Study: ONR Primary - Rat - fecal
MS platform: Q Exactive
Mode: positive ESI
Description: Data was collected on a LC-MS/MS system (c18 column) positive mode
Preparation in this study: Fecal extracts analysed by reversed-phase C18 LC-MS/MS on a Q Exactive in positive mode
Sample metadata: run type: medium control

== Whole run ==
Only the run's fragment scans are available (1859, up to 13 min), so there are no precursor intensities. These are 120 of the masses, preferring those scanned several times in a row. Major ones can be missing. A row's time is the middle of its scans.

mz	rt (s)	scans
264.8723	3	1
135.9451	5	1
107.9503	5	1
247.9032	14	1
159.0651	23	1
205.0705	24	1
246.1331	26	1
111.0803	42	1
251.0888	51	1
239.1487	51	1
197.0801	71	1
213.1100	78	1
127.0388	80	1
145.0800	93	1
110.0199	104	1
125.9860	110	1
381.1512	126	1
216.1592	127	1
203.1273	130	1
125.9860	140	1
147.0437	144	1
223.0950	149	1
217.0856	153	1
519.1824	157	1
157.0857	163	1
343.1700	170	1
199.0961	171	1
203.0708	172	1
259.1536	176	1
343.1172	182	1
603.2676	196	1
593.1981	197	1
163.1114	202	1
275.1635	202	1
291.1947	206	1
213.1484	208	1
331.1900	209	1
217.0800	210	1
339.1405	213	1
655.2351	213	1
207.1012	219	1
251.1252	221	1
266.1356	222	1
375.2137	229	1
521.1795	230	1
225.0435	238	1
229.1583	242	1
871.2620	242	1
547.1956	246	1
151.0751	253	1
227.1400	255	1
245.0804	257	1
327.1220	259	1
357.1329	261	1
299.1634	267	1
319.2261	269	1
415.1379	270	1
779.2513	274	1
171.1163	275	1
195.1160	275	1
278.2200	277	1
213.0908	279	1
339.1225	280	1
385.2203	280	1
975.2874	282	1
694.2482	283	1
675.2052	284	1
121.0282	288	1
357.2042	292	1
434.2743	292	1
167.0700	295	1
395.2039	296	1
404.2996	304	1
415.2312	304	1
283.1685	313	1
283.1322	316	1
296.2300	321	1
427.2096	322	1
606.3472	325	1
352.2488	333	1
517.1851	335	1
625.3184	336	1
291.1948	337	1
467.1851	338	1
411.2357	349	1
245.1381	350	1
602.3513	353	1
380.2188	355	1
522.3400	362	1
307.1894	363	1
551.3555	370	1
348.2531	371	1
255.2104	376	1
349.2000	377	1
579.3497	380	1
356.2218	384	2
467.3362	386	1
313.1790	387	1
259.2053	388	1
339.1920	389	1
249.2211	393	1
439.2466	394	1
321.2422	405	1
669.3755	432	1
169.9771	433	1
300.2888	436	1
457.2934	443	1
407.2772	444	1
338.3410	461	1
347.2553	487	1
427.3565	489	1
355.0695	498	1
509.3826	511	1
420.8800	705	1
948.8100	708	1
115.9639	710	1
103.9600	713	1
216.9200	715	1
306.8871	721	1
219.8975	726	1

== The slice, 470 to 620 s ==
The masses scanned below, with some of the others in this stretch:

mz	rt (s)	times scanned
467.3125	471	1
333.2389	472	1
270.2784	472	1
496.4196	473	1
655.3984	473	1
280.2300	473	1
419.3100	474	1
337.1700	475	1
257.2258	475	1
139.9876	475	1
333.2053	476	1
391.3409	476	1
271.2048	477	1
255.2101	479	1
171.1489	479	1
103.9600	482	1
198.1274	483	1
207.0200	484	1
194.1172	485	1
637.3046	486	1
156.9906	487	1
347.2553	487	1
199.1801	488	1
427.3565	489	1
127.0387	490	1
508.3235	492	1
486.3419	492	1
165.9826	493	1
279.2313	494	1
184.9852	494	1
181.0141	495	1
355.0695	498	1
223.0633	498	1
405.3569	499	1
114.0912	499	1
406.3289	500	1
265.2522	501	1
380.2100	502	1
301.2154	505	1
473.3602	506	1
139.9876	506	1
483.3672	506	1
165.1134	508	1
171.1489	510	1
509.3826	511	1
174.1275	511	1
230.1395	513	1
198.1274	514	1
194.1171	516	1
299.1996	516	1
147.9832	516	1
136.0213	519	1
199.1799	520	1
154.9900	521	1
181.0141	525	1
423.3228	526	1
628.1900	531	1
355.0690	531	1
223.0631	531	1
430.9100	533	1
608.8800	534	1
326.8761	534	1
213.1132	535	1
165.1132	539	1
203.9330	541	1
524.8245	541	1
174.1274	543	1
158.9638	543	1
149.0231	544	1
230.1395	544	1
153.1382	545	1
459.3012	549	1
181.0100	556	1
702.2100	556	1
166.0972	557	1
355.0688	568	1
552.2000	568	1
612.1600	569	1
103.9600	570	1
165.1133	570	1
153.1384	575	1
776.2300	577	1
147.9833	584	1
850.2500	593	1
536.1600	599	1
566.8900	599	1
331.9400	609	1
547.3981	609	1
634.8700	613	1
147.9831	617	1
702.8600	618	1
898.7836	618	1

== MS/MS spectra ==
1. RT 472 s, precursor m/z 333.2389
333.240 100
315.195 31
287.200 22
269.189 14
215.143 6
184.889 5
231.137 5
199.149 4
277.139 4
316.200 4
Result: Composition C19H34NaO3+; not identified further. Another ion of the same compound would help confirm this.

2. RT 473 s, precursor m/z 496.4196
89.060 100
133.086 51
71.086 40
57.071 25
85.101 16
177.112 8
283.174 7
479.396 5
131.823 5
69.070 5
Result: [M+NH4]+ of C26H54O7; a weak lead is 3,6,9,12,15,18-Hexaoxadotriacontan-1-ol, CCCCCCCCCCCCCCOCCOCCOCCOCCOCCOCCO or something close to it. Class: Organooxygen compounds.
Assigned peaks:
- 283.174 C12H27O7+
- 85.101 C6H13+
- 71.086 C5H11+
- 69.070 C5H9+
- 57.071 C4H9+

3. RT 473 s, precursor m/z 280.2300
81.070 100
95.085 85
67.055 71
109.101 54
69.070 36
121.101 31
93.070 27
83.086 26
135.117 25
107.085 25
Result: Small ions: 69.070 C5H9+, 67.055 C5H7+. No confident formula. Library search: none.

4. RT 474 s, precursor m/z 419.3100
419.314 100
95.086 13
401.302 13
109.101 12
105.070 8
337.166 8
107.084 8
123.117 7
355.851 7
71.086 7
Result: Formula C21H42N2O6 ([M+H]+), rings plus double bonds: 2. No structure assigned.
Assigned peaks:
- 419.314 C21H43N2O6+ precursor
- 401.302 C21H41N2O5+ (loss of H2O)
- 123.117 C9H15+
- 109.101 C8H13+
- 105.070 C8H9+
- 95.086 C7H11+
- 71.086 C5H11+

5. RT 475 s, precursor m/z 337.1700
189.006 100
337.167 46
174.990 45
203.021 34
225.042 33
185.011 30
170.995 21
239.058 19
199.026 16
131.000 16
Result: Probably not a sample metabolite as such: nickel adduct ion, NiC15H35O2S+.

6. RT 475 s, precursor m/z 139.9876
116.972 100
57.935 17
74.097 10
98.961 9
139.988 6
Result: Likely inorganic or metal-containing ion.

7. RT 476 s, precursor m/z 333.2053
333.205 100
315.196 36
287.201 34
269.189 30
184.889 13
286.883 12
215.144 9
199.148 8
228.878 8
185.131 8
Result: Likely formula C20H28O4 ([M+H]+, ion C20H29O4+).
Structure candidates for C20H28O4 [M+H]+, most likely first:
- Marrubiin, CC1CC2OC(=O)C3(C)CCCC(C)(C23)C1(O)CCc1ccoc1 0.29
- C=C1C(=O)C23CCC4C(C)(C(=O)O)CCCC4(C)C2CCC1(O)C3 0.04
- 7beta,18-Dihydroxykaurenolide, C=C1CC23CC1CCC2C1(C)CCCC2(CO)C(=O)OC(C21)C3O 0.03
- something else 0.64
Assigned peaks:
- 333.205 C20H29O4+ precursor
- 315.196 C20H27O3+ (loss of H2O)
- 287.201 C19H27O2+ (loss of CH2O2)
- 269.189 C19H25O+ (loss of CH2O2 + H2O)
- 215.144 C15H19O+ (loss of C5H10O3)
- 199.148 C15H19+ (loss of C5H10O4)

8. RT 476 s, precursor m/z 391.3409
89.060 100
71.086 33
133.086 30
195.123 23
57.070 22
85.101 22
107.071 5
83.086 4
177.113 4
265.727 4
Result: [M+H]+ of C22H46O5; a weak lead is 2-[2-[2-(2-tetradecoxyethoxy)ethoxy]ethoxy]ethanol, CCCCCCCCCCCCCCOCCOCCOCCOCCO or something close to it.
Assigned peaks:
- 195.123 C8H19O5+ (loss of C14H28)
- 107.071 C4H11O3+
- 85.101 C6H13+
- 83.086 C6H11+
- 71.086 C5H11+
- 57.070 C4H9+

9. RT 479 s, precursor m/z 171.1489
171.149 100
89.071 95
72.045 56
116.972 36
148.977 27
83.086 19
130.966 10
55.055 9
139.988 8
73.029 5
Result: [M+H]+ of C9H18N2O; best candidate, uncertain: 3-Cyclohexyl-1,1-dimethylurea, CN(C)C(=O)NC1CCCCC1.
Structure candidates for C9H18N2O [M+H]+, most likely first:
- 3-Cyclohexyl-1,1-dimethylurea, CN(C)C(=O)NC1CCCCC1 0.57
- something else 0.43
Assigned peaks:
- 171.149 C9H19N2O+ precursor
- 89.071 C3H9N2O+ (loss of C6H10)
- 83.086 C6H11+ (loss of C3H8N2O)
- 72.045 C3H6NO+ (loss of C6H13N)
- 55.055 C4H7+ (loss of C5H12N2O)

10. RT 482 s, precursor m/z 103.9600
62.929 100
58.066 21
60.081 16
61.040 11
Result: Likely inorganic or metal-containing ion. This scan alone may not settle the call.

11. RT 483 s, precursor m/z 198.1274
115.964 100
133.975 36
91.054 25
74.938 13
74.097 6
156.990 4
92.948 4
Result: Composition C14H16N+; not identified further. Some main peaks are unassigned, so the spectrum may be mixed.

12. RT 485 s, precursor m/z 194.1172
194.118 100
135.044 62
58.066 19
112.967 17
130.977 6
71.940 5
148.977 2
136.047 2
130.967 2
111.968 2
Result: Likely formula C11H16NO2 ([M]+, ion C11H16NO2+).
Structure candidates for C11H16NO2 [M]+, most likely first:
- (4-carboxyphenyl)methyl-trimethylazanium, C[N+](C)(C)Cc1ccc(C(=O)O)cc1 0.53
- something else 0.47
Assigned peaks:
- 194.118 C11H16NO2+ precursor
- 135.044 C8H7O2+ (loss of C3H9N)
- 58.066 C3H8N+ (loss of C8H8O2)

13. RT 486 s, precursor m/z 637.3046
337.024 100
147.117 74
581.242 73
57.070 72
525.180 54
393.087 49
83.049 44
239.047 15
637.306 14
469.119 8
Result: Ion formula probably C33H51O8P2+.
Structure candidates for C33H50O8P2 [M+H]+, most likely first:
- CC(C)(C)c1ccc(OP2(=O)OCC3(CO2)COP(=O)(Oc2ccc(C(C)(C)C)cc2C(C)(C)C)OC3)c(C(C)(C)C)c1 0.49
- something else 0.51
Assigned peaks:
- 637.306 C33H51O8P2+ precursor
- 581.242 C29H43O8P2+ (loss of C4H8)
- 525.180 C25H35O8P2+ (loss of C8H16)
- 469.119 C21H27O8P2+ (loss of C12H24)
- 393.087 C15H23O8P2+
- 337.024 C11H15O8P2+
- 239.047 C11H12O4P+
- 147.117 C11H15+
- 83.049 C5H7O+
- 57.070 C4H9+

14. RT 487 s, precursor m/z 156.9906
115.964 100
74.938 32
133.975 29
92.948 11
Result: Likely inorganic or metal-containing ion.

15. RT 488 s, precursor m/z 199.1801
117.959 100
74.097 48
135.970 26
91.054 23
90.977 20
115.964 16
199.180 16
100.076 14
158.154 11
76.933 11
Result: Likely formula C11H22N2O ([M+H]+, ion C11H23N2O+). Some main peaks are unassigned, so the spectrum may be mixed.

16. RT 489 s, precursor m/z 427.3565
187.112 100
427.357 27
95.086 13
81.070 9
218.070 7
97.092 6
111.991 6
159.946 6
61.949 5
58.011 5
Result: Ion formula probably C29H47O2+.
Structure candidates for C29H46O2 [M+H]+, most likely first:
- CCC(CCC(C)C1CCC2C3=CC(=O)C4(O)CC=CCC4(C)C3CCC21C)C(C)C 0.20
- CCC(CCC(C)C1CCC2C3=C(CCC21C)C1(C)CCC(O)CC1=CC3=O)C(C)C 0.07
- CC(C)CCCC(C)C1CCC2C3C(O)C=C4C5(CC5)C(=O)CCC4(C)C3CCC12C 0.07
- something else 0.66
Assigned peaks:
- 427.357 C29H47O2+ precursor
- 187.112 C13H15O+
- 95.086 C7H11+
- 81.070 C6H9+

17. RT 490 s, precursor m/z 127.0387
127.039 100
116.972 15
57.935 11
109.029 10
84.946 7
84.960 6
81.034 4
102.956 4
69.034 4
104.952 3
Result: Composition C6H7O3+; not identified further.

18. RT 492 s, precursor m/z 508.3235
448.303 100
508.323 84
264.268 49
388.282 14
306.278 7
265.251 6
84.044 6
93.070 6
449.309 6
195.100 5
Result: Likely formula C26H47NO7 ([M+Na]+, ion C26H47NNaO7+).
Structure candidates for C26H47NO7 [M+Na]+, most likely first:
- [(2S,3S,4R)-2-acetamido-3,4-diacetyloxyoctadecyl] acetate, CCCCCCCCCCCCCCC(OC(C)=O)C(OC(C)=O)C(COC(C)=O)NC(C)=O 0.33
- CC(=O)NC(COC(C)=O)C(OC(C)=O)C(CCCCCCCCCCCC(C)C)OC(C)=O (in silico) 0.07
- [(2R,3R,6S)-2-acetamido-3,6-diacetyloxyoctadecyl] acetate, CCCCCCCCCCCCC(CCC(OC(C)=O)C(COC(C)=O)NC(C)=O)OC(C)=O 0.05
- something else 0.55
Assigned peaks:
- 508.323 C26H47NNaO7+ precursor
- 448.303 C24H43NNaO5+ (loss of C2H4O2)
- 388.282 C22H39NNaO3+ (loss of C4H8O4)
- 265.251 C16H34NaO+
- 264.268 C18H34N+
- 93.070 C7H9+
- 84.044 C4H6NO+

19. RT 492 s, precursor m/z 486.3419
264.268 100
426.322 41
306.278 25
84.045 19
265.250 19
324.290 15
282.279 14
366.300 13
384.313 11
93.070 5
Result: Comes out with scan 18, and the two masses fit one molecule, C26H47NO7, as [M+Na]+ there and [M+H]+ here. [M+H]+ of C26H47NO7; a weak lead is [(2S,3S,4R)-2-acetamido-3,4-diacetyloxyoctadecyl] acetate, CCCCCCCCCCCCCCC(OC(C)=O)C(OC(C)=O)C(COC(C)=O)NC(C)=O or something close to it.
Structure candidates for C26H47NO7 [M+H]+, most likely first:
- [(2S,3S,4R)-2-acetamido-3,4-diacetyloxyoctadecyl] acetate, CCCCCCCCCCCCCCC(OC(C)=O)C(OC(C)=O)C(COC(C)=O)NC(C)=O 0.32
- CC(=O)NC(COC(C)=O)C(OC(C)=O)C(CCCCCCCCCCCC(C)C)OC(C)=O (in silico) 0.06
- something else 0.62
Assigned peaks:
- 426.322 C24H44NO5+ (loss of C2H4O2)
- 366.300 C22H40NO3+ (loss of C4H8O4)
- 324.290 C20H38NO2+ (loss of C6H10O5)
- 306.278 C20H36NO+ (loss of C6H12O6)
- 282.279 C18H36NO+
- 264.268 C18H34N+
- 93.070 C7H9+
- 84.045 C4H6NO+

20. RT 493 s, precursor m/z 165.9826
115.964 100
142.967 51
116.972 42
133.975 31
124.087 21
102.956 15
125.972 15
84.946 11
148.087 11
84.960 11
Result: Likely inorganic or metal-containing ion.

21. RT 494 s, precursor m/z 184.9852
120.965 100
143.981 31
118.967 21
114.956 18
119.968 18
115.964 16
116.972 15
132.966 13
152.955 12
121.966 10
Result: Likely inorganic or metal-containing ion.

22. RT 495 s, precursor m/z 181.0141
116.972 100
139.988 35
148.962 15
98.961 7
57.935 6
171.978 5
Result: Likely inorganic or metal-containing ion.

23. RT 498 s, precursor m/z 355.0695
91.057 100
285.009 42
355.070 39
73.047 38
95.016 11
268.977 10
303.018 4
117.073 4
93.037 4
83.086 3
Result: Likely siloxane background ion.

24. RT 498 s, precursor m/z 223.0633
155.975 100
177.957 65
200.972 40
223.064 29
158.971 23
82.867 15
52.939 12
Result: Likely inorganic or metal-containing ion.

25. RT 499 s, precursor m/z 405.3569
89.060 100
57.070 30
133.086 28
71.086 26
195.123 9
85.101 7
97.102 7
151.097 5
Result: Likely formula C23H48O5 ([M+H]+, ion C23H49O5+).
Assigned peaks:
- 195.123 C8H19O5+
- 151.097 C6H15O4+
- 97.102 C7H13+
- 85.101 C6H13+
- 71.086 C5H11+
- 57.070 C4H9+

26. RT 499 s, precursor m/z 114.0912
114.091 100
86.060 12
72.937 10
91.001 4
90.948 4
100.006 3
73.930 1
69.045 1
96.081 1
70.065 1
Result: [M+H]+ of C6H11NO; a weak lead is 1-Ethyl-2-pyrrolidinone, CCN1CCCC1=O or something close to it.

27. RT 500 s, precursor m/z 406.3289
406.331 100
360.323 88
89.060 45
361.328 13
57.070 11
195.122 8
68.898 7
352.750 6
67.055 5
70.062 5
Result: Ion formula probably C23H45NNaO3+. This scan alone may not settle the call.
Structure candidates for C23H45NO3 [M+Na]+, most likely first:
- Serinolamide A, CCCCCCCCCCCCCC=CCCC(=O)N(C)C(CO)COC 0.29
- something else 0.71
Assigned peaks:
- 406.331 C23H45NNaO3+ precursor
- 360.323 C22H43NNaO+ (loss of CH2O2)
- 67.055 C5H7+
- 57.070 C4H9+

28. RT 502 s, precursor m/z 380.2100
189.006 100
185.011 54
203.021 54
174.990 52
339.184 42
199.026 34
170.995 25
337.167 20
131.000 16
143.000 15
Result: Likely metal adduct ion.

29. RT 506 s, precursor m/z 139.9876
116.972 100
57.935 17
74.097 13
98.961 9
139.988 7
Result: Likely inorganic or metal-containing ion. This scan alone may not settle the call.

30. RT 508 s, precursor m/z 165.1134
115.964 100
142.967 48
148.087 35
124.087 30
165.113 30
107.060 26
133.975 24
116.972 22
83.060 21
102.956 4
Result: Ion formula probably C8H13N4+. Some main peaks are unassigned, so the spectrum may be mixed.

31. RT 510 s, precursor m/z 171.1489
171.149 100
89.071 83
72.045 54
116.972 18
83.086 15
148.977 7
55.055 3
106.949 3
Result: Likely formula C9H18N2O ([M+H]+, ion C9H19N2O+).
Structure candidates for C9H18N2O [M+H]+, most likely first:
- 3-Cyclohexyl-1,1-dimethylurea, CN(C)C(=O)NC1CCCCC1 0.28
- something else 0.72
Assigned peaks:
- 171.149 C9H19N2O+ precursor
- 89.071 C3H9N2O+ (loss of C6H10)
- 83.086 C6H11+ (loss of C3H8N2O)
- 72.045 C3H6NO+ (loss of C6H13N)

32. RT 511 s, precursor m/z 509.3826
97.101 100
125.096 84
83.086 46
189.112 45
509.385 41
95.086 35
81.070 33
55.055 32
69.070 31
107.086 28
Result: Ion formula probably C30H53O6+.
Assigned peaks:
- 509.385 C30H53O6+ precursor
- 189.112 C9H17O4+
- 125.096 C8H13O+
- 107.086 C8H11+
- 97.101 C7H13+
- 95.086 C7H11+
- 83.086 C6H11+
- 81.070 C6H9+
- 69.070 C5H9+
- 55.055 C4H7+

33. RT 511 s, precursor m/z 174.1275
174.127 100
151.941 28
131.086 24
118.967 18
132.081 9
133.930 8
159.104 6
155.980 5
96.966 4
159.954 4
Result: Likely formula C12H15N ([M+H]+, ion C12H16N+).

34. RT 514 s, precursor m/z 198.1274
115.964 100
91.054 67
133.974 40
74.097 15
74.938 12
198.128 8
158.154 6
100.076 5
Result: Composition C14H16N+; not identified further. Some main peaks are unassigned, so the spectrum may be mixed.

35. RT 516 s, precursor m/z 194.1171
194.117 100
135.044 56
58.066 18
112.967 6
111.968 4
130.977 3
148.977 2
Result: [M]+ of C11H16NO2; a weak lead is (4-carboxyphenyl)methyl-trimethylazanium, C[N+](C)(C)Cc1ccc(C(=O)O)cc1 or something close to it.
Structure candidates for C11H16NO2 [M]+, most likely first:
- (4-carboxyphenyl)methyl-trimethylazanium, C[N+](C)(C)Cc1ccc(C(=O)O)cc1 0.34
- (3-carboxyphenyl)methyl-trimethylazanium, C[N+](C)(C)Cc1cccc(C(=O)O)c1 0.06
- something else 0.60
Assigned peaks:
- 194.117 C11H16NO2+ precursor
- 135.044 C8H7O2+ (loss of C3H9N)
- 58.066 C3H8N+ (loss of C8H8O2)

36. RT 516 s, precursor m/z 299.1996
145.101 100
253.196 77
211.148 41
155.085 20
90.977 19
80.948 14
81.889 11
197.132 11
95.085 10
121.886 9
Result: Small ions: 155.085 C12H11+, 145.101 C11H13+, 95.085 C7H11+. No confident formula. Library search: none.

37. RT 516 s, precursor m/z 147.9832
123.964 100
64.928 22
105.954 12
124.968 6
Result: Likely inorganic or metal-containing ion.

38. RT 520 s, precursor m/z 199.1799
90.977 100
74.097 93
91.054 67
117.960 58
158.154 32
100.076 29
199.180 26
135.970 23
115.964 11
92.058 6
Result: Ion formula probably C11H23N2O+.
Assigned peaks:
- 199.180 C11H23N2O+ precursor
- 158.154 C9H20NO+ (loss of C2H3N)
- 100.076 C5H10NO+ (loss of C6H13N)
- 91.054 C7H7+
- 74.097 C4H12N+ (loss of C7H11NO)

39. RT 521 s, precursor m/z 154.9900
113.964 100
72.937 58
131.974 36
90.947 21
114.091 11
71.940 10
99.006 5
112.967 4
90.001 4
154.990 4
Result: Likely inorganic or metal-containing ion.

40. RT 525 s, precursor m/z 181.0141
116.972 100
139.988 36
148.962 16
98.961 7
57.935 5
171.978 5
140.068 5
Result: Likely inorganic or metal-containing ion.

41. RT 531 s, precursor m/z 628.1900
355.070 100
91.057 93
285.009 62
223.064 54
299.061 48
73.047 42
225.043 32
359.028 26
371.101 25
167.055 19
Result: Likely siloxane background ion.

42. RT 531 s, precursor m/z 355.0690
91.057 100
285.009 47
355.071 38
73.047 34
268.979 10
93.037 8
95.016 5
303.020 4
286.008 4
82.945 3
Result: Likely siloxane background ion.

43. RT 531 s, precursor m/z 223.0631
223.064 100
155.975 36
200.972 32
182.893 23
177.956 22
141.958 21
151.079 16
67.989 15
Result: Likely inorganic or metal-containing ion.

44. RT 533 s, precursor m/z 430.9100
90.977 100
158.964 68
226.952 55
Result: Likely salt cluster ion.

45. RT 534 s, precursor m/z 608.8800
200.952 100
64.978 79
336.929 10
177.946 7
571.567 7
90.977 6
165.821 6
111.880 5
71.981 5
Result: Likely inorganic or metal-containing ion.

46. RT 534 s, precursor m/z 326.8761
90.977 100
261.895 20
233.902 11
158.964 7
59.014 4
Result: Likely inorganic or metal-containing ion.

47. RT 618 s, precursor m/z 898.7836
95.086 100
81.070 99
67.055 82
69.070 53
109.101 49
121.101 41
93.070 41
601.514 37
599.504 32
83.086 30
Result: Likely formula C57H100O6 ([M+NH4]+, ion C57H104NO6+).
Assigned peaks:
- 599.504 C39H67O4+
- 121.101 C9H13+
- 109.101 C8H13+
- 95.086 C7H11+
- 93.070 C7H9+
- 83.086 C6H11+
- 81.070 C6H9+
- 69.070 C5H9+
- 67.055 C5H7+

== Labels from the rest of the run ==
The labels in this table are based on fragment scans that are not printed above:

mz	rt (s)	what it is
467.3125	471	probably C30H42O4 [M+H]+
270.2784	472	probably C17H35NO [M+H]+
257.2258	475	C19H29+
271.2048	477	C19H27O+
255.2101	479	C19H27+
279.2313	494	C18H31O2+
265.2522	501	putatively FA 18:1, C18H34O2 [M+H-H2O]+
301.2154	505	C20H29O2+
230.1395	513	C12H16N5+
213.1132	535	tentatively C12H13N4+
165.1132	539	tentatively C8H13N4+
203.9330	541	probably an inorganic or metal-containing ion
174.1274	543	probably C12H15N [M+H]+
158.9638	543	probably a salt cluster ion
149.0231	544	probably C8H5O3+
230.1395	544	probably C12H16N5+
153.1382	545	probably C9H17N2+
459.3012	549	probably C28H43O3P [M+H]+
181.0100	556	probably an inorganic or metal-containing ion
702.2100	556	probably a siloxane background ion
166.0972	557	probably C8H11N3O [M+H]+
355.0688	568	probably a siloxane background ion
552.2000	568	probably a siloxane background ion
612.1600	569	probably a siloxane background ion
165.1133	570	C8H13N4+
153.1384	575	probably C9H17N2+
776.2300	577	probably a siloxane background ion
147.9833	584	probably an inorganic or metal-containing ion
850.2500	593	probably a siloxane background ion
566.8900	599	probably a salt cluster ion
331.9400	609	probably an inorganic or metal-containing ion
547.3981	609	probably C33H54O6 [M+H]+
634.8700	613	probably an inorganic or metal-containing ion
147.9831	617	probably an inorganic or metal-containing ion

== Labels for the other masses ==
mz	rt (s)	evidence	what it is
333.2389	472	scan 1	probably C19H34NaO3+
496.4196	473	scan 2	tentatively 3,6,9,12,15,18-Hexaoxadotriacontan-1-ol or an isomer, C26H54O7 [M+NH4]+, usually a lab contaminant
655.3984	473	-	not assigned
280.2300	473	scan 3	not assigned
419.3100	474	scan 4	probably C21H42N2O6 [M+H]+
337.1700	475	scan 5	probably a nickel adduct ion
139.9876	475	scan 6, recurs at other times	probably an inorganic or metal-containing ion (perhaps background, or a peak's tail)
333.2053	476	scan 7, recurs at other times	probably C20H28O4 [M+H]+ (perhaps background, or a peak's tail)
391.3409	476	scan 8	tentatively 2-[2-[2-(2-tetradecoxyethoxy)ethoxy]ethoxy]ethanol or an isomer, C22H46O5 [M+H]+, usually a lab contaminant
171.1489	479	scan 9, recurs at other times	tentatively 3-Cyclohexyl-1,1-dimethylurea, C9H18N2O [M+H]+ (perhaps background, or a peak's tail)
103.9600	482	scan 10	probably an inorganic or metal-containing ion
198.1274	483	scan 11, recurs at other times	probably C14H16N+ (the spectrum may be mixed) (perhaps background, or a peak's tail)
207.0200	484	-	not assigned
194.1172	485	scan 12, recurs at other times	probably C11H16NO2 [M]+ (perhaps background, or a peak's tail)
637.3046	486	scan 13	tentatively C33H51O8P2+
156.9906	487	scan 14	probably an inorganic or metal-containing ion
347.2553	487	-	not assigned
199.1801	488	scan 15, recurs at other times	probably C11H22N2O [M+H]+ (the spectrum may be mixed) (perhaps background, or a peak's tail)
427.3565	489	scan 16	tentatively C29H47O2+
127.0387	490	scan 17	probably C6H7O3+
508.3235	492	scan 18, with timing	probably [M+Na]+ of the molecule that gives 486.3419 (C26H47NO7)
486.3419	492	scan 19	tentatively [(2S,3S,4R)-2-acetamido-3,4-diacetyloxyoctadecyl] acetate or an isomer, C26H47NO7 [M+H]+
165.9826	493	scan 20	probably an inorganic or metal-containing ion
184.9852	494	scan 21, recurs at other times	probably an inorganic or metal-containing ion (perhaps background, or a peak's tail)
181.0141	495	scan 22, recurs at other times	probably an inorganic or metal-containing ion (perhaps background, or a peak's tail)
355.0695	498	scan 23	probably a siloxane background ion
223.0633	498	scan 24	probably an inorganic or metal-containing ion
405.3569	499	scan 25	probably C23H48O5 [M+H]+
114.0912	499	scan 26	tentatively 1-Ethyl-2-pyrrolidinone or an isomer, C6H11NO [M+H]+, usually a lab contaminant
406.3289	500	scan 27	tentatively C23H45NNaO3+
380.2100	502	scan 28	probably a metal adduct ion
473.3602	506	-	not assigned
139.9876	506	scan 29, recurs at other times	probably an inorganic or metal-containing ion (perhaps background, or a peak's tail)
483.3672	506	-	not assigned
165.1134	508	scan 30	tentatively C8H13N4+ (the spectrum may be mixed)
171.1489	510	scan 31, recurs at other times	probably C9H18N2O [M+H]+ (perhaps background, or a peak's tail)
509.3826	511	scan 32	tentatively C30H53O6+
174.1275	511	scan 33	probably C12H15N [M+H]+
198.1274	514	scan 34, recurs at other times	probably C14H16N+ (the spectrum may be mixed) (perhaps background, or a peak's tail)
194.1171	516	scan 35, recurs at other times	tentatively (4-carboxyphenyl)methyl-trimethylazanium or an isomer, C11H16NO2 [M]+, usually a lab contaminant (perhaps background, or a peak's tail)
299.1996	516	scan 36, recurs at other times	not assigned (perhaps background, or a peak's tail)
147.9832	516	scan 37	probably an inorganic or metal-containing ion
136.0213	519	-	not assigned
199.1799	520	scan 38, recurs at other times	tentatively C11H23N2O+ (perhaps background, or a peak's tail)
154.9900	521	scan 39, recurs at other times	probably an inorganic or metal-containing ion (perhaps background, or a peak's tail)
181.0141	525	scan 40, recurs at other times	probably an inorganic or metal-containing ion (perhaps background, or a peak's tail)
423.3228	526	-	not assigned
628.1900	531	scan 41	probably a siloxane background ion
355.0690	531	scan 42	probably a siloxane background ion
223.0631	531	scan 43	probably an inorganic or metal-containing ion
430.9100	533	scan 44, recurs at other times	probably a salt cluster ion (perhaps background, or a peak's tail)
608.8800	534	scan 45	probably an inorganic or metal-containing ion
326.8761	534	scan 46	probably an inorganic or metal-containing ion
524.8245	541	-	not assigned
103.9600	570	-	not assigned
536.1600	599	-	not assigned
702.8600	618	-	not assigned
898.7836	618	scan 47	probably C57H100O6 [M+NH4]+

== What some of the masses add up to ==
- At 492 s, 2 masses probably come from one molecule, tentatively [(2S,3S,4R)-2-acetamido-3,4-diacetyloxyoctadecyl] acetate or an isomer (C26H47NO7): 486.3419 [M+H]+ and 508.3235 [M+Na]+.